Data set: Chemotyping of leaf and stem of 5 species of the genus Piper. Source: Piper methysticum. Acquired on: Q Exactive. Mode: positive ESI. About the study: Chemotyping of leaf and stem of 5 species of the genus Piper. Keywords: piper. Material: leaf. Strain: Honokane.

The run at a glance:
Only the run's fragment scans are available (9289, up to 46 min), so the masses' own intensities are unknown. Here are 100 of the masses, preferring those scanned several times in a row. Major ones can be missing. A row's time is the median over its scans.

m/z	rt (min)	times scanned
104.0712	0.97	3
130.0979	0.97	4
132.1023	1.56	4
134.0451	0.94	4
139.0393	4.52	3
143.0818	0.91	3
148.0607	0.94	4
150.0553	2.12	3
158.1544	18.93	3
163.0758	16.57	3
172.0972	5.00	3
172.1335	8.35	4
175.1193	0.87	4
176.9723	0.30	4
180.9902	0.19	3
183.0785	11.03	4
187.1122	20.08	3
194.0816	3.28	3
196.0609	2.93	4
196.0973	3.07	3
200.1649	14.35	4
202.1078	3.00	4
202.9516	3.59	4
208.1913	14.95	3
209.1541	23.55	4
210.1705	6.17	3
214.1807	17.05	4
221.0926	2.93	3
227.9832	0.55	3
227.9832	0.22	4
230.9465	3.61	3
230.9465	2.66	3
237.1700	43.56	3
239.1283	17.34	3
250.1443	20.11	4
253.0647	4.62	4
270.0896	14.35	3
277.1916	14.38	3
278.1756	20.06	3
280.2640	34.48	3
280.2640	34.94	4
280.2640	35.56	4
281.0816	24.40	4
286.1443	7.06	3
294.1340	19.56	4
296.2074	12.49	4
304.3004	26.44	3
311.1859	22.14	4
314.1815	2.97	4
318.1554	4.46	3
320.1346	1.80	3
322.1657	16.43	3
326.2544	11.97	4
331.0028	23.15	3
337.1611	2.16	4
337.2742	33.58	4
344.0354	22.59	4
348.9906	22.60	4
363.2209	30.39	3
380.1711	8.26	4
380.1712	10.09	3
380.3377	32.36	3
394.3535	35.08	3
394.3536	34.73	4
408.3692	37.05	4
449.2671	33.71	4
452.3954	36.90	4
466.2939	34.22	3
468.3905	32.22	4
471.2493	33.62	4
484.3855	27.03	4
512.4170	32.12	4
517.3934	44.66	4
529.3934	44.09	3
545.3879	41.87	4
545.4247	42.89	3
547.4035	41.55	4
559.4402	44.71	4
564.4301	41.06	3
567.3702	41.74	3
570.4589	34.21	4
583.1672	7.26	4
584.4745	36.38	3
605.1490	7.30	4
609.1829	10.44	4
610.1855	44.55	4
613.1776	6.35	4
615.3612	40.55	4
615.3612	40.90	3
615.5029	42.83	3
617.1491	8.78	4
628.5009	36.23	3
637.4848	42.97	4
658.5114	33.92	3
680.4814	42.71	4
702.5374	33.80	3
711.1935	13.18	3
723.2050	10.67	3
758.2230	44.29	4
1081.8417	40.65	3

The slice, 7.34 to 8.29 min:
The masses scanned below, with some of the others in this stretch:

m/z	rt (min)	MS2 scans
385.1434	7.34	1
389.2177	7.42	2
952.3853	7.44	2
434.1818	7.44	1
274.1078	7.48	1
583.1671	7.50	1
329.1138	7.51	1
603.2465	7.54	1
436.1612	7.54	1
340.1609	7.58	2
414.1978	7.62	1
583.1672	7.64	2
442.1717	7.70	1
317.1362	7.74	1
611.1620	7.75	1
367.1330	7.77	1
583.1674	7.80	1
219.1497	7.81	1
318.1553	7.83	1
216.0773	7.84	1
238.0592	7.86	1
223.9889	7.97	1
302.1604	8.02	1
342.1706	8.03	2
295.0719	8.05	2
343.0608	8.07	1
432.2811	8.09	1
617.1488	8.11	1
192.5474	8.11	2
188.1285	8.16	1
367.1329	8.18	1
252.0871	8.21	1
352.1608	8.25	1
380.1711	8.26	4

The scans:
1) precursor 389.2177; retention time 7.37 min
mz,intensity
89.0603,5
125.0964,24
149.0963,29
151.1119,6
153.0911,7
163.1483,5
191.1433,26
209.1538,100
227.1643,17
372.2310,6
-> C19H33O8+; most likely C19H32O8 as [M+H]+. No structure assigned. Class: Fatty Acyls.
Assigned peaks:
89.0603 C4H9O2+
125.0964 C8H13O+
149.0963 C10H13O+
151.1119 C10H15O+
153.0911 C9H13O2+
163.1483 C12H19+
191.1433 C13H19O+
209.1538 C13H21O2+
227.1643 C13H23O3+

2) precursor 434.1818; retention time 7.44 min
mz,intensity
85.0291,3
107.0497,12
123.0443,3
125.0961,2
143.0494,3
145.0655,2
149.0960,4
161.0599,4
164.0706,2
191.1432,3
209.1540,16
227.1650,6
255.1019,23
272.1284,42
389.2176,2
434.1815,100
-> Composition C22H28NO8+; not identified further. Class: Isoquinolines and derivatives.
Assigned peaks:
85.0291 C4H5O2+
107.0497 C7H7O+
123.0443 C7H7O2+
125.0961 C8H13O+
143.0494 C10H7O+
145.0655 C10H9O+
149.0960 C10H13O+
161.0599 C10H9O2+
164.0706 C9H10NO2+
191.1432 C13H19O+
209.1540 C13H21O2+
227.1650 C13H23O3+
255.1019 C16H15O3+
272.1284 C16H18NO3+
434.1815 precursor

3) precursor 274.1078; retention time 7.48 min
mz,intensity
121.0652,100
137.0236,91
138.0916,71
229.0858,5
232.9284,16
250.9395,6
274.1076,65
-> Composition C15H16NO4+; not identified further. Possibly formed in the source.
Assigned peaks:
121.0652 C8H9O+
137.0236 C7H5O3+
138.0916 C8H12NO+
229.0858 C14H13O3+ loss of CH3NO
274.1076 precursor

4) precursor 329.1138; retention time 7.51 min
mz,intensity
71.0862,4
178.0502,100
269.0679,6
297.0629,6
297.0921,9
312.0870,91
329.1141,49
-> Composition C17H17N2O5+; not identified further.
Assigned peaks:
71.0862 C5H11+
178.0502 C9H8NO3+
312.0870 C17H14NO5+ loss of NH3
329.1141 precursor

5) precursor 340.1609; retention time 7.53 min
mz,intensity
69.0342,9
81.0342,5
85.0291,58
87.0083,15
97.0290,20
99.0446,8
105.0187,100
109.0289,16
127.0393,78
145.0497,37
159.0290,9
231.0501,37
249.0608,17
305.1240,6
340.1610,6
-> C13H26NO9+; most likely C13H22O9 as [M+NH4]+. No structure assigned.
Possible structures for C13H22O9 [M+NH4]+ (probability):
CCCCOC1OC(COC(=O)CC(=O)O)C(O)C(O)C1O (in silico), p=0.11
CC(C)COC1OC(COC(=O)CC(=O)O)C(O)C(O)C1O (in silico), p=0.03
something else, p=0.86
Assigned peaks:
69.0342 C4H5O+
81.0342 C5H5O+
85.0291 C4H5O2+
87.0083 C3H3O3+
97.0290 C5H5O2+
99.0446 C5H7O2+
105.0187 C3H5O4+
109.0289 C6H5O2+
127.0393 C6H7O3+
145.0497 C6H9O4+
159.0290 C6H7O5+
305.1240 C13H21O8+ loss of H2O + NH3
340.1610 precursor

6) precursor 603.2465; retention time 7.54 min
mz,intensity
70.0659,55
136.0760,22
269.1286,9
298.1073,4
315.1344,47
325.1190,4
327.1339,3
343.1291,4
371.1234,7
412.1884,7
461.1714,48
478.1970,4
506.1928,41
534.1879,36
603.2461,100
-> C32H35N4O8+; most likely C32H34N4O8 as [M+H]+. No structure assigned. Class: Carboxylic acids and derivatives.
Assigned peaks:
70.0659 C4H8N+
136.0760 C8H10NO+
269.1286 C16H17N2O2+
298.1073 C17H16NO4+
315.1344 C17H19N2O4+
325.1190 C18H17N2O4+
327.1339 C18H19N2O4+
343.1291 C18H19N2O5+
371.1234 C19H19N2O6+
461.1714 C26H25N2O6+
478.1970 C26H28N3O6+
506.1928 C27H28N3O7+ loss of C5H7NO
534.1879 C28H28N3O8+ loss of C4H7N
603.2461 precursor

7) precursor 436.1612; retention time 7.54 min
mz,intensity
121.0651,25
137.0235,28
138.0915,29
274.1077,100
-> Composition C21H26NO9+; not identified further. Class: Organooxygen compounds.
Assigned peaks:
121.0651 C8H9O+
137.0235 C7H5O3+
138.0915 C8H12NO+
274.1077 C15H16NO4+

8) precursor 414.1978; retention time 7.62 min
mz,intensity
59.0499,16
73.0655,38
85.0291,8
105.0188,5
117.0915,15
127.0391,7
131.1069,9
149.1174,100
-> C16H32NO11+; most likely C16H28O11 as [M+NH4]+. No structure assigned.
Assigned peaks:
59.0499 C3H7O+
73.0655 C4H9O+
85.0291 C4H5O2+
105.0188 C3H5O4+
117.0915 C6H13O2+
127.0391 C6H7O3+
131.1069 C7H15O2+
149.1174 C7H17O3+

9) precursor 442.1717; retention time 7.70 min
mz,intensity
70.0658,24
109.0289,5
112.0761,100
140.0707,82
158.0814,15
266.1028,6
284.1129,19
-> Composition C20H28NO10+; not identified further. Class: Carboxylic acids and derivatives.
Assigned peaks:
70.0658 C4H8N+
109.0289 C6H5O2+
112.0761 C6H10NO+
140.0707 C7H10NO2+
158.0814 C7H12NO3+
266.1028 C13H16NO5+
284.1129 C13H18NO6+

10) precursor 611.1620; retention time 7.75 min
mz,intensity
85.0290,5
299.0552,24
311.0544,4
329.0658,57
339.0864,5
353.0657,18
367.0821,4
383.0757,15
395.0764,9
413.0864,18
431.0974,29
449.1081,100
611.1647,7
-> Composition C27H31O16+; not identified further. Class: Flavonoids.
Assigned peaks:
85.0290 C4H5O2+
299.0552 C16H11O6+
329.0658 C17H13O7+
339.0864 C19H15O6+
353.0657 C19H13O7+
367.0821 C20H15O7+
383.0757 C20H15O8+
413.0864 C21H17O9+
431.0974 C21H19O10+
449.1081 C21H21O11+
611.1647 precursor

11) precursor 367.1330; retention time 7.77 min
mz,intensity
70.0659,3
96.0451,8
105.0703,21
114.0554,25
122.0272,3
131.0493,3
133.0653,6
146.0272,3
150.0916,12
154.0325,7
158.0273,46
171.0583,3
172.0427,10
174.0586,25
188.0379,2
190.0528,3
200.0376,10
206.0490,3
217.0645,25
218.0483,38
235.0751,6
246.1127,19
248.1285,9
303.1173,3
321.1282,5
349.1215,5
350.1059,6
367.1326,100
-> C17H23N2O5S+; most likely C17H22N2O5S as [M+H]+. No structure assigned. Class: Carboxylic acids and derivatives.
Assigned peaks:
70.0659 C4H8N+
96.0451 C5H6NO+
105.0703 C8H9+
114.0554 C5H8NO2+
122.0272 C3H8NO2S+
131.0493 C9H7O+
133.0653 C9H9O+
146.0272 C5H8NO2S+
150.0916 C9H12NO+
154.0325 C7H8NOS+
158.0273 C6H8NO2S+
171.0583 C7H11N2OS+
172.0427 C7H10NO2S+
174.0586 C7H12NO2S+
188.0379 C7H10NO3S+
200.0376 C8H10NO3S+
206.0490 C7H12NO4S+
218.0483 C8H12NO4S+
246.1127 C14H16NO3+
248.1285 C14H18NO3+
303.1173 C16H19N2O2S+ loss of CH2O2 + H2O
321.1282 C16H21N2O3S+ loss of CH2O2
349.1215 C17H21N2O4S+ loss of H2O
350.1059 C17H20NO5S+ loss of NH3
367.1326 precursor

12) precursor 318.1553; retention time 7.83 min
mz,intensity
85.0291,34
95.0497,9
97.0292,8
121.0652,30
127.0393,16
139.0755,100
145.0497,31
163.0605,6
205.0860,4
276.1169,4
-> C14H24NO7+; most likely C14H20O7 as [M+NH4]+. No structure assigned.
Assigned peaks:
85.0291 C4H5O2+
95.0497 C6H7O+
97.0292 C5H5O2+
121.0652 C8H9O+
127.0393 C6H7O3+
139.0755 C8H11O2+
145.0497 C6H9O4+
163.0605 C6H11O5+
205.0860 C12H13O3+

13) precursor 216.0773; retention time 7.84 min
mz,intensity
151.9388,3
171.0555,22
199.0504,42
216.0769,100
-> C11H10N3O2+; most likely C11H9N3O2 as [M+H]+. No structure assigned.
Assigned peaks:
171.0555 C10H7N2O+ loss of CH3NO
199.0504 C11H7N2O2+ loss of NH3
216.0769 precursor

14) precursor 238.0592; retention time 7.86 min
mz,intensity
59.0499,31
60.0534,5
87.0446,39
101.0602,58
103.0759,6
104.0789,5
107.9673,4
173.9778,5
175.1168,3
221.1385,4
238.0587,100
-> Comes out with scan 13, and the two masses fit one molecule, C11H9N3O2, as [M+H]+ there and [M+Na]+ here. The ion is then C11H9N3NaO2+.

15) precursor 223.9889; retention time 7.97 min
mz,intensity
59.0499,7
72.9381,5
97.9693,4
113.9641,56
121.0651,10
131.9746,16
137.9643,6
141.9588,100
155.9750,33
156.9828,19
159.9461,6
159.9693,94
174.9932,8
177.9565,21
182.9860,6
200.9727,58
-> Reads as inorganic or metal-containing ion.

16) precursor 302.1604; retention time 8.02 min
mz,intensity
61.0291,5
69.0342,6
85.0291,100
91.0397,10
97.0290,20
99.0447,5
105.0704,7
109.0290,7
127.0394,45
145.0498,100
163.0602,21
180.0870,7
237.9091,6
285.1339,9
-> Putatively Phenylethyl 2-Glucoside (C14H20O6, [M+NH4]+): OCC1OC(OCCc2ccccc2)C(O)C(O)C1O Stereochemistry is not determined. Compound class: Organic oxygen compounds / Organooxygen compounds.
Assigned peaks:
61.0291 C2H5O2+
69.0342 C4H5O+
85.0291 C4H5O2+
91.0397 C3H7O3+
97.0290 C5H5O2+
99.0447 C5H7O2+
105.0704 C8H9+
109.0290 C6H5O2+
127.0394 C6H7O3+
145.0498 C6H9O4+
163.0602 C6H11O5+
180.0870 C6H14NO5+
285.1339 C14H21O6+ loss of NH3

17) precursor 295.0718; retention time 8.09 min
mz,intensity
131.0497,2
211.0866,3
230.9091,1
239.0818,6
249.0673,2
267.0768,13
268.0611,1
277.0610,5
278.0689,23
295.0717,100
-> C16H11N2O4+; most likely C16H10N2O4 as [M+H]+. No structure assigned.
Possible structures for C16H10N2O4 [M+H]+ (probability):
2-(5,6-dihydroxy-1H-indol-2-yl)-1H-indole-5,6-dione, O=C1C=c2cc(-c3cc4cc(O)c(O)cc4[nH]3)[nH]c2=CC1=O, p=0.17
2-(5,6-dihydroxy-1H-indol-4-yl)-1H-indole-5,6-dione, O=C1C=c2cc(-c3c(O)c(O)cc4[nH]ccc34)[nH]c2=CC1=O, p=0.05
2-(2,5-dihydroxy-1H-indol-3-yl)-5-hydroxyindol-3-one, O=C1C(c2c(O)[nH]c3ccc(O)cc23)=Nc2ccc(O)cc21, p=0.05
O=C1C(=C2Nc3ccc(O)cc3C2=O)Nc2ccc(O)cc21 (in silico), p=0.04
something else, p=0.69
Assigned peaks:
131.0497 C9H7O+
211.0866 C13H11N2O+ loss of C3O3
239.0818 C14H11N2O2+ loss of C2O2
249.0673 C15H9N2O2+ loss of CH2O2
267.0768 C15H11N2O3+ loss of CO
268.0611 C15H10NO4+ loss of HCN
277.0610 C16H9N2O3+ loss of H2O
278.0689 C16H10N2O3+•
295.0717 precursor

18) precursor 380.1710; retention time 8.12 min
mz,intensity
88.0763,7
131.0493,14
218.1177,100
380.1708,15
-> Composition C19H26NO7+; not identified further.
Assigned peaks:
88.0763 C4H10NO+
131.0493 C9H7O+
218.1177 C13H16NO2+
380.1708 precursor

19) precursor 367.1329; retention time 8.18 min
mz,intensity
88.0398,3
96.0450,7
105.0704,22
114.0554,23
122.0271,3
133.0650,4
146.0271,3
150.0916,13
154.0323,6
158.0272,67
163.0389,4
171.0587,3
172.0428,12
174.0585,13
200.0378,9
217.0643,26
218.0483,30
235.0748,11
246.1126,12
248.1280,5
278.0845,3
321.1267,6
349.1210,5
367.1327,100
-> C17H23N2O5S+; most likely C17H22N2O5S as [M+H]+. No structure assigned. Class: Carboxylic acids and derivatives.
Assigned peaks:
88.0398 C3H6NO2+
96.0450 C5H6NO+
105.0704 C8H9+
114.0554 C5H8NO2+
122.0271 C3H8NO2S+
133.0650 C9H9O+
146.0271 C5H8NO2S+
150.0916 C9H12NO+
154.0323 C7H8NOS+
158.0272 C6H8NO2S+
163.0389 C9H7O3+
171.0587 C7H11N2OS+
172.0428 C7H10NO2S+
174.0585 C7H12NO2S+
200.0378 C8H10NO3S+
218.0483 C8H12NO4S+
246.1126 C14H16NO3+
248.1280 C14H18NO3+
278.0845 C14H16NO3S+ loss of C3H7NO2
321.1267 C16H21N2O3S+ loss of CH2O2
367.1327 precursor

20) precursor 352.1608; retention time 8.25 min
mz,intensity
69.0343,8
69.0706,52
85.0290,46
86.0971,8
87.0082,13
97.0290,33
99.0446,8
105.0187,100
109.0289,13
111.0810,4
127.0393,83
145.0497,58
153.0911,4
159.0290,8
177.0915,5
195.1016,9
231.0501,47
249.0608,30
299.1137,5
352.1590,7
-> C14H26NO9+; most likely C14H22O9 as [M+NH4]+. No structure assigned.
Possible structures for C14H22O9 [M+NH4]+ (probability):
CC(C)=CCOC1OC(COC(=O)CC(=O)O)C(O)C(O)C1O (in silico), p=0.10
C=CC(C)(C)OC1OC(COC(=O)CC(=O)O)C(O)C(O)C1O (in silico), p=0.04
something else, p=0.86
Assigned peaks:
69.0343 C4H5O+
69.0706 C5H9+
85.0290 C4H5O2+
87.0082 C3H3O3+
97.0290 C5H5O2+
99.0446 C5H7O2+
105.0187 C3H5O4+
109.0289 C6H5O2+
111.0810 C7H11O+
127.0393 C6H7O3+
145.0497 C6H9O4+
153.0911 C9H13O2+
159.0290 C6H7O5+
177.0915 C11H13O2+
195.1016 C11H15O3+
249.0608 C9H13O8+
299.1137 C14H19O7+ loss of 2 H2O + NH3
352.1590 precursor

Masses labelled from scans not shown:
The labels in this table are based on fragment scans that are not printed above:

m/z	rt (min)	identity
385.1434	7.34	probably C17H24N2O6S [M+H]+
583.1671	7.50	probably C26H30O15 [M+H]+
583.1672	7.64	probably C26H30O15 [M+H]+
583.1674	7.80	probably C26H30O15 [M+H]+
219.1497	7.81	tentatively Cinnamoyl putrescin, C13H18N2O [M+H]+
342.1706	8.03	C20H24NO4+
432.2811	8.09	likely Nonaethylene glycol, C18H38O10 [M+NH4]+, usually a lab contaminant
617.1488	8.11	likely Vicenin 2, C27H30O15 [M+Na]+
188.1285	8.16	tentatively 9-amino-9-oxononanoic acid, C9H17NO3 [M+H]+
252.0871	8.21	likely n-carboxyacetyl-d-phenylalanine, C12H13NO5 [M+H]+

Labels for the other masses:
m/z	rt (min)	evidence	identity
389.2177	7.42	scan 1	probably C19H32O8 [M+H]+
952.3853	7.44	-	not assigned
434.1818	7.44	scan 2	C22H28NO8+
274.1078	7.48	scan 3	C15H16NO4+
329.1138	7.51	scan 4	C17H17N2O5+
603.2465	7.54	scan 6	probably C32H34N4O8 [M+H]+
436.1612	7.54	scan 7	C21H26NO9+
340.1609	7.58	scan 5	probably C13H22O9 [M+NH4]+
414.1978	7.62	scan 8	probably C16H28O11 [M+NH4]+
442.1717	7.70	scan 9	C20H28NO10+
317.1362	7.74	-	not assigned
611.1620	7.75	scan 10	C27H31O16+
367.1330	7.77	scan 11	probably C17H22N2O5S [M+H]+
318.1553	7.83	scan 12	probably C14H20O7 [M+NH4]+
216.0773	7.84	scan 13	probably C11H9N3O2 [M+H]+
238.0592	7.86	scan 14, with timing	probably [M+Na]+ of the molecule that gives 216.0773 (C11H9N3O2)
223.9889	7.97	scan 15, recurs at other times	probably an inorganic or metal-containing ion (perhaps background, or a peak's tail)
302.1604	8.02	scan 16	putatively Phenylethyl 2-Glucoside or an isomer, C14H20O6 [M+NH4]+
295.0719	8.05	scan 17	probably C16H10N2O4 [M+H]+
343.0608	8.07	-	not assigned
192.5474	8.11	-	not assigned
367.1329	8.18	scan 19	probably C17H22N2O5S [M+H]+
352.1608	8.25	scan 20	probably C14H22O9 [M+NH4]+
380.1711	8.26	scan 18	C19H26NO7+

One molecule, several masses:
- At 7.84 min, 2 masses probably come from one molecule, C11H9N3O2: 216.0773 [M+H]+ and 238.0592 [M+Na]+.